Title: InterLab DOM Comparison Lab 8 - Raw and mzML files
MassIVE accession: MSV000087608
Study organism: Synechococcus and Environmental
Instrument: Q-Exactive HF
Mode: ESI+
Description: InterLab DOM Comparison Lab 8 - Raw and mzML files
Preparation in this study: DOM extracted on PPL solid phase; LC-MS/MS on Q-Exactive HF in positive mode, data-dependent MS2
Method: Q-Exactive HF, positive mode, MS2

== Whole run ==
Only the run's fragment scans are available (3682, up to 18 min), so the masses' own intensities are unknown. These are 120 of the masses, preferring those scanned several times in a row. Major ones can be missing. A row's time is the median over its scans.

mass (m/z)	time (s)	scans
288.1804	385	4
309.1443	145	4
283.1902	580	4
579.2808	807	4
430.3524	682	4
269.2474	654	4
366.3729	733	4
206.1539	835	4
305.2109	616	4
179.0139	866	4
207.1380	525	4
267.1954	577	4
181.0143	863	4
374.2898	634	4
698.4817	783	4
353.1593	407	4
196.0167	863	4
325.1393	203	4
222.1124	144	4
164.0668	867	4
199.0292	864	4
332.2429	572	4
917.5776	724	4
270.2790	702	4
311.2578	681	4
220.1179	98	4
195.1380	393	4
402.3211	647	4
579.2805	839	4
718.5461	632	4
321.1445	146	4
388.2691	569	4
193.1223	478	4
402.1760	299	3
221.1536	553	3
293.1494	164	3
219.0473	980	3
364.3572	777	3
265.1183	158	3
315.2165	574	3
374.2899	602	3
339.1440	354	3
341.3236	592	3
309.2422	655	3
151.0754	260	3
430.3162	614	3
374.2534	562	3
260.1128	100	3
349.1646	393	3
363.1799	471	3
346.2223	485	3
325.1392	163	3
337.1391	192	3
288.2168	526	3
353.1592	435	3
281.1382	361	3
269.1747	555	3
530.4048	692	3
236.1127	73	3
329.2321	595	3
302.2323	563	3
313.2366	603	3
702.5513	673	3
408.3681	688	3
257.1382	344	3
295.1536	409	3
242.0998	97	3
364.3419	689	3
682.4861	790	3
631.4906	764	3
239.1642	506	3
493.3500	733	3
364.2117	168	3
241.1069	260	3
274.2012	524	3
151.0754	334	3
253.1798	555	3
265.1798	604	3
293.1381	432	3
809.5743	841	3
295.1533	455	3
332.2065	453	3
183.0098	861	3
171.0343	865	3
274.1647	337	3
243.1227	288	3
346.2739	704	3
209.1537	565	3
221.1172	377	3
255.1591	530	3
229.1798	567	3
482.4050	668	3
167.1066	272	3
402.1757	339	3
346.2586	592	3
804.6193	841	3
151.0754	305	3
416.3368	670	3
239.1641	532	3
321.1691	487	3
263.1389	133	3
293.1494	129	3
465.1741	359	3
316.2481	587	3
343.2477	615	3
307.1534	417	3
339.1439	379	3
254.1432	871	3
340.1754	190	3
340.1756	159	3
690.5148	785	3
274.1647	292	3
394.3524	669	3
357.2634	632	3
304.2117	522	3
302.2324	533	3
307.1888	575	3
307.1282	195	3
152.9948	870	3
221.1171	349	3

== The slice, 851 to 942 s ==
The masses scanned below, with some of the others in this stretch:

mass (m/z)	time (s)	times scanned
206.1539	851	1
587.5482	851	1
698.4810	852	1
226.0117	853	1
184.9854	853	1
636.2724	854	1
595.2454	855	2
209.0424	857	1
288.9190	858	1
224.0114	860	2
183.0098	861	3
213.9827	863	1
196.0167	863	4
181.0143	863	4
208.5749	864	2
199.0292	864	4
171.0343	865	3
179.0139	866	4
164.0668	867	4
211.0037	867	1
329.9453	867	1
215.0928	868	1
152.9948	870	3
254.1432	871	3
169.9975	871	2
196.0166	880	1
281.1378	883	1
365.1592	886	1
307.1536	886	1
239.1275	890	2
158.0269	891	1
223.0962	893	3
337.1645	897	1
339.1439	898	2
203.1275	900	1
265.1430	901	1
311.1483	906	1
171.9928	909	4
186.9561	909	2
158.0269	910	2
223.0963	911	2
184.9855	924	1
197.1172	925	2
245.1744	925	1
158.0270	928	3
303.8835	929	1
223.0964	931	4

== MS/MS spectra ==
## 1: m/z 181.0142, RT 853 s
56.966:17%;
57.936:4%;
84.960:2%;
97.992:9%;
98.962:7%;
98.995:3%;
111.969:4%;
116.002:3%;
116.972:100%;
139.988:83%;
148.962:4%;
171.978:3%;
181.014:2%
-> Reads as inorganic or metal-containing ion. Estimated probability 0.80.

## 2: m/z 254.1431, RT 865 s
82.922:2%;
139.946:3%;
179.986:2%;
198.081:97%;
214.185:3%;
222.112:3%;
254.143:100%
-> Best structure, with high confidence: Irgarol, CSc1nc(NC2CC2)nc(NC(C)(C)C)n1 (C11H19N5S, [M+H]+). Estimated probability 0.93.
Possible structures for C11H19N5S [M+H]+ (probability): Irgarol, CSc1nc(NC2CC2)nc(NC(C)(C)C)n1 0.93 | not listed 0.07
Peak assignments: 198.081: C7H12N5S+ | 254.143: C11H20N5S+ precursor

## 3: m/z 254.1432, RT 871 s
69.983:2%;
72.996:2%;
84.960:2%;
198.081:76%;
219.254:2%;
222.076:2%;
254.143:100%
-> Best structure, with high confidence: Irgarol, CSc1nc(NC2CC2)nc(NC(C)(C)C)n1 (C11H19N5S, [M+H]+). Estimated probability 0.93.
Possible structures for C11H19N5S [M+H]+ (probability): Irgarol, CSc1nc(NC2CC2)nc(NC(C)(C)C)n1 0.93 | not listed 0.07
Peak assignments: 198.081: C7H12N5S+ | 254.143: C11H20N5S+ precursor

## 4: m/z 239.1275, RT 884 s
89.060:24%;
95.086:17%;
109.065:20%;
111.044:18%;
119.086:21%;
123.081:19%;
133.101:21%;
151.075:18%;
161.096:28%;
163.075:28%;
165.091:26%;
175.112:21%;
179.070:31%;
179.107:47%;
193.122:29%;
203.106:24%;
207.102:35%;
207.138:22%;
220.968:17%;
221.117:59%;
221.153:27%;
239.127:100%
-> Composition C13H19O4+; not identified further. Estimated probability 1.00.
Peak assignments: 89.060: C4H9O2+ | 95.086: C7H11+ | 109.065: C7H9O+ | 111.044: C6H7O2+ | 119.086: C9H11+ | 123.081: C8H11O+ | 133.101: C10H13+ | 151.075: C9H11O2+ | 161.096: C11H13O+ | 163.075: C10H11O2+ | 165.091: C10H13O2+ | 175.112: C12H15O+ | 179.070: C10H11O3+ | 179.107: C11H15O2+ | 193.122: C12H17O2+ | 203.106: C13H15O2+ | 207.102: C12H15O3+ | 221.117: C13H17O3+ | 239.127: C13H19O4+ precursor

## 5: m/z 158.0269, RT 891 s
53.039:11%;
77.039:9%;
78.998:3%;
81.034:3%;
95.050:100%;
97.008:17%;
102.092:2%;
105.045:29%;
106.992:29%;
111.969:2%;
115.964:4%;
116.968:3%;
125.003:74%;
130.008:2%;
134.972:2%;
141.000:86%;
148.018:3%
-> Composition C6H8NO2S+; not identified further. Estimated probability 1.00.
Peak assignments: 53.039: C4H5+ | 77.039: C6H5+ | 95.050: C6H7O+ | 141.000: C6H5O2S+

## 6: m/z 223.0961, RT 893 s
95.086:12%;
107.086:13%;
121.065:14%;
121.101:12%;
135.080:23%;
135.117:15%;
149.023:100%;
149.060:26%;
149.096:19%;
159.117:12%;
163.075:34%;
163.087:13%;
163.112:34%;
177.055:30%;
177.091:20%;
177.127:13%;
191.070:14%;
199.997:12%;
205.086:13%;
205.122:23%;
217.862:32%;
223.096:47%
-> Composition C12H15O4+; not identified further. Estimated probability 1.00.
Peak assignments: 95.086: C7H11+ | 107.086: C8H11+ | 121.065: C8H9O+ | 121.101: C9H13+ | 135.080: C9H11O+ | 135.117: C10H15+ | 149.023: C8H5O3+ | 149.060: C9H9O2+ | 149.096: C10H13O+ | 163.075: C10H11O2+ | 177.055: C10H9O3+ | 177.091: C11H13O2+ | 191.070: C11H11O3+ | 205.086: C12H13O3+ | 223.096: C12H15O4+ precursor

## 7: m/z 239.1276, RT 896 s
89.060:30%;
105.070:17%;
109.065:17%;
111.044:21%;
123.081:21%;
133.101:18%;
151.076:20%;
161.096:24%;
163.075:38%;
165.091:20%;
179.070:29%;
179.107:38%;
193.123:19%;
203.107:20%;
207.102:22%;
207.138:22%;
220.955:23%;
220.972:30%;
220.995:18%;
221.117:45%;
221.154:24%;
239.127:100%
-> Ion C13H19O4+, likely [M+H]+ of C13H18O4; structure open. Estimated probability 0.94.
Peak assignments: 89.060: C4H9O2+ | 105.070: C8H9+ | 109.065: C7H9O+ | 111.044: C6H7O2+ | 123.081: C8H11O+ | 133.101: C10H13+ | 151.076: C9H11O2+ | 161.096: C11H13O+ | 163.075: C10H11O2+ | 165.091: C10H13O2+ | 179.070: C10H11O3+ | 179.107: C11H15O2+ | 193.123: C12H17O2+ | 203.107: C13H15O2+ | 207.102: C12H15O3+ | 221.117: C13H17O3+ | 239.127: C13H19O4+ precursor

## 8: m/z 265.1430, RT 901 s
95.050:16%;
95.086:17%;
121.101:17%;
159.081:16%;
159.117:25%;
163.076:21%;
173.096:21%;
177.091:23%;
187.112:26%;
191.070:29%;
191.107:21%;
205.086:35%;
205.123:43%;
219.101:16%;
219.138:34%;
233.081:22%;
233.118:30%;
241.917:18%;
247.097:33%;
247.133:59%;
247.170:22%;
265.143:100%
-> Composition C15H21O4+; not identified further. Estimated probability 0.99.
Peak assignments: 95.050: C6H7O+ | 95.086: C7H11+ | 121.101: C9H13+ | 159.081: C11H11O+ | 159.117: C12H15+ | 163.076: C10H11O2+ | 173.096: C12H13O+ | 177.091: C11H13O2+ | 187.112: C13H15O+ | 191.070: C11H11O3+ | 191.107: C12H15O2+ | 205.086: C12H13O3+ | 205.123: C13H17O2+ | 219.101: C13H15O3+ | 219.138: C14H19O2+ | 233.118: C14H17O3+ | 247.133: C15H19O3+ | 265.143: C15H21O4+ precursor

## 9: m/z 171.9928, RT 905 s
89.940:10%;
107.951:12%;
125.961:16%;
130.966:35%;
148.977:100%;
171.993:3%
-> Reads as inorganic or metal-containing ion. Estimated probability 0.80.

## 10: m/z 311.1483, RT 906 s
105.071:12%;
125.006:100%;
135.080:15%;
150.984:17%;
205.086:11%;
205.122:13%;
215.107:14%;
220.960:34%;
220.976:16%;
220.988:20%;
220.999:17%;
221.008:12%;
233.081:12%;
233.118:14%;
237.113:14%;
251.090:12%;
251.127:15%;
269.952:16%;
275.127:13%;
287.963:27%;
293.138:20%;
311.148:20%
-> Ion formula probably C16H23O6+. A better scan would help confirm this. Much of the strong signal is not assigned to this ion.

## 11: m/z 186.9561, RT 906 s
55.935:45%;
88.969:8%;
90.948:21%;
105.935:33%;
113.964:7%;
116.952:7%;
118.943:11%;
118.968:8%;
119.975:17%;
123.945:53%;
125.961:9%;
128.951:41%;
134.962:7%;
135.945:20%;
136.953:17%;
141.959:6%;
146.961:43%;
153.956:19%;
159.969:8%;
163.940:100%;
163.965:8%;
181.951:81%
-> Reads as inorganic or metal-containing ion. Estimated probability 0.80.

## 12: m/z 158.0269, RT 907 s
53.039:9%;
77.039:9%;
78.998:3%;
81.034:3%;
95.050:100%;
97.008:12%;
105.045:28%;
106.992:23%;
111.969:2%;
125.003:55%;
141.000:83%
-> Composition C6H8NO2S+; not identified further. Estimated probability 1.00.
Peak assignments: 53.039: C4H5+ | 77.039: C6H5+ | 95.050: C6H7O+ | 141.000: C6H5O2S+

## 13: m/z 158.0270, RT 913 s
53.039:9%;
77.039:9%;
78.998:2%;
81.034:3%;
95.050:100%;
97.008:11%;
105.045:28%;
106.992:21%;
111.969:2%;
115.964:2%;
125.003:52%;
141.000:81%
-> Composition C6H8NO2S+; not identified further. Estimated probability 1.00.
Peak assignments: 53.039: C4H5+ | 77.039: C6H5+ | 95.050: C6H7O+ | 141.000: C6H5O2S+

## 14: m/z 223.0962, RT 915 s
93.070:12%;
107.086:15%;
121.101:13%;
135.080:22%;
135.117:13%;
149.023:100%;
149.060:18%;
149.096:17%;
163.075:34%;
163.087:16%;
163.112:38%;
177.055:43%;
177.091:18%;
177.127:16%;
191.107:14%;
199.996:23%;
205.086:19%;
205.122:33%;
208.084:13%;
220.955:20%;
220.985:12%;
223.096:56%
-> Composition C12H15O4+; not identified further. Estimated probability 1.00.
Peak assignments: 93.070: C7H9+ | 107.086: C8H11+ | 121.101: C9H13+ | 135.080: C9H11O+ | 135.117: C10H15+ | 149.023: C8H5O3+ | 149.060: C9H9O2+ | 149.096: C10H13O+ | 163.075: C10H11O2+ | 177.055: C10H9O3+ | 177.091: C11H13O2+ | 205.086: C12H13O3+ | 223.096: C12H15O4+ precursor

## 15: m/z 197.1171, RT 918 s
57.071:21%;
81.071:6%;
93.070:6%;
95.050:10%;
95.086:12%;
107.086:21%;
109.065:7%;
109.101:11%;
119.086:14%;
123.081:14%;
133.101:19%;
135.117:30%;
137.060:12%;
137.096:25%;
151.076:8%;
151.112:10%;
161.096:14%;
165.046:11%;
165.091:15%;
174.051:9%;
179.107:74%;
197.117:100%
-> Ion C11H17O3+, likely [M+H]+ of C11H16O3; structure open. Estimated probability 0.74.
Possible structures for C11H16O3 [M+H]+ (probability): Loliolide, CC1(C)CC(O)CC2(C)OC(=O)C=C12 0.20 | not listed 0.80
Peak assignments: 57.071: C4H9+ | 81.071: C6H9+ | 93.070: C7H9+ | 95.050: C6H7O+ | 95.086: C7H11+ | 107.086: C8H11+ | 109.065: C7H9O+ | 109.101: C8H13+ | 119.086: C9H11+ | 123.081: C8H11O+ | 133.101: C10H13+ | 135.117: C10H15+ | 137.060: C8H9O2+ | 137.096: C9H13O+ | 151.076: C9H11O2+ | 151.112: C10H15O+ | 161.096: C11H13O+ | 165.091: C10H13O2+ | 179.107: C11H15O2+ | 197.117: C11H17O3+ precursor

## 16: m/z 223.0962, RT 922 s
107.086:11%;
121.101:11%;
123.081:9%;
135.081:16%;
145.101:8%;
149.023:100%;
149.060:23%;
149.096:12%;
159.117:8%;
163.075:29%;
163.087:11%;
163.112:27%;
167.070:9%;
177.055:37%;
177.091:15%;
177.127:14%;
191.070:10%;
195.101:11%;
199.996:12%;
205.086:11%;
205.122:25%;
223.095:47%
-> Composition C12H15O4+; not identified further. Estimated probability 1.00.
Peak assignments: 107.086: C8H11+ | 121.101: C9H13+ | 123.081: C8H11O+ | 135.081: C9H11O+ | 145.101: C11H13+ | 149.023: C8H5O3+ | 149.060: C9H9O2+ | 149.096: C10H13O+ | 163.075: C10H11O2+ | 167.070: C9H11O3+ | 177.055: C10H9O3+ | 177.091: C11H13O2+ | 191.070: C11H11O3+ | 195.101: C11H15O3+ | 205.086: C12H13O3+ | 223.095: C12H15O4+ precursor

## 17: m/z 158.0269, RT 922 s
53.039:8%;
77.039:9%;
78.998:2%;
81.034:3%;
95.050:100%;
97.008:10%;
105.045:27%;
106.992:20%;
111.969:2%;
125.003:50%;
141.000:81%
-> Composition C6H8NO2S+; not identified further. Estimated probability 1.00.
Peak assignments: 53.039: C4H5+ | 77.039: C6H5+ | 95.050: C6H7O+ | 141.000: C6H5O2S+

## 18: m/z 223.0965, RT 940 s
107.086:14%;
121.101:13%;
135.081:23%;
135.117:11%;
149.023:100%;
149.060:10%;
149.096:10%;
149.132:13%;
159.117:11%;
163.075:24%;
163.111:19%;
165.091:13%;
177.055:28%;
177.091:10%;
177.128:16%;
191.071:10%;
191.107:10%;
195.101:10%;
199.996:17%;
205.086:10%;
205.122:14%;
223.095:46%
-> Ion C12H15O4+, likely [M+H]+ of C12H14O4; structure open. Estimated probability 0.97.
Possible structures for C12H14O4 [M+H]+ (probability): Diethyl phthalate, CCOC(=O)c1ccccc1C(=O)OCC 0.16 | Monobutyl phthalate, CCCCOC(=O)c1ccccc1C(=O)O 0.04 | not listed 0.80
Peak assignments: 107.086: C8H11+ | 121.101: C9H13+ | 135.081: C9H11O+ | 135.117: C10H15+ | 149.023: C8H5O3+ | 149.060: C9H9O2+ | 149.096: C10H13O+ | 163.075: C10H11O2+ | 165.091: C10H13O2+ | 177.055: C10H9O3+ | 177.091: C11H13O2+ | 191.071: C11H11O3+ | 195.101: C11H15O3+ | 205.086: C12H13O3+ | 223.095: C12H15O4+ precursor

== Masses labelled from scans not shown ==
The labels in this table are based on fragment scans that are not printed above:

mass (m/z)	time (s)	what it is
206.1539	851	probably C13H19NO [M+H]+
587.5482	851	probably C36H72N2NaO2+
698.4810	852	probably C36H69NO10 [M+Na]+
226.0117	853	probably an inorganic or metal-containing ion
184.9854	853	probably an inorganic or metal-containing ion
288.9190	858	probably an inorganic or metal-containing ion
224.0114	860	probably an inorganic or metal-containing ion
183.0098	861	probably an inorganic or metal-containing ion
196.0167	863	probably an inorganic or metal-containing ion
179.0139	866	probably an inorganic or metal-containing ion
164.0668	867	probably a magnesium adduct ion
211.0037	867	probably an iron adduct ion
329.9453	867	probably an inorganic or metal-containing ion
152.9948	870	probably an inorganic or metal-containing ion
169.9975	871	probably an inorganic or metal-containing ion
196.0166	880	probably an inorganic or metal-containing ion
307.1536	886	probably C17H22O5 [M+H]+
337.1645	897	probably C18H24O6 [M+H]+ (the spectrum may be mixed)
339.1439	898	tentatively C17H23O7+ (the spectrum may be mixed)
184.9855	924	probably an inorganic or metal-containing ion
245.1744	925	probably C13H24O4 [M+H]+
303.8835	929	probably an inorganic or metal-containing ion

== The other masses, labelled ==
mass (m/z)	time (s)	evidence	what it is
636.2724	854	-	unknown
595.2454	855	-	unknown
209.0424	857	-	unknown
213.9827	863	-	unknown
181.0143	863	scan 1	probably an inorganic or metal-containing ion
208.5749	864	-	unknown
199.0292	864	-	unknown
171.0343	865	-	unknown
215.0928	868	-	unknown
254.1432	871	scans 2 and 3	Irgarol, C11H19N5S [M+H]+
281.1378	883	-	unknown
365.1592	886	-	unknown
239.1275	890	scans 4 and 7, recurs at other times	probably C13H18O4 [M+H]+ (perhaps background, or a peak's tail)
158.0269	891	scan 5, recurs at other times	C6H8NO2S+ (perhaps background, or a peak's tail)
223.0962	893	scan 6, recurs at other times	C12H15O4+ (perhaps background, or a peak's tail)
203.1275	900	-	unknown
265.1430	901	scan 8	C15H21O4+
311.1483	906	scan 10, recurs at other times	tentatively C16H23O6+ (the spectrum may be mixed) (perhaps background, or a peak's tail)
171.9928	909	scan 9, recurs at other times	probably an inorganic or metal-containing ion (perhaps background, or a peak's tail)
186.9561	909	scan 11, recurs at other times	probably an inorganic or metal-containing ion (perhaps background, or a peak's tail)
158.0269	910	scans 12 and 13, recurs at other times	C6H8NO2S+ (perhaps background, or a peak's tail)
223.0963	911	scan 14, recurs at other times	C12H15O4+ (perhaps background, or a peak's tail)
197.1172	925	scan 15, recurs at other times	probably C11H16O3 [M+H]+ (perhaps background, or a peak's tail)
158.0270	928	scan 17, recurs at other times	C6H8NO2S+ (perhaps background, or a peak's tail)
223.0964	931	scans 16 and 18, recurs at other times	probably C12H14O4 [M+H]+ (perhaps background, or a peak's tail)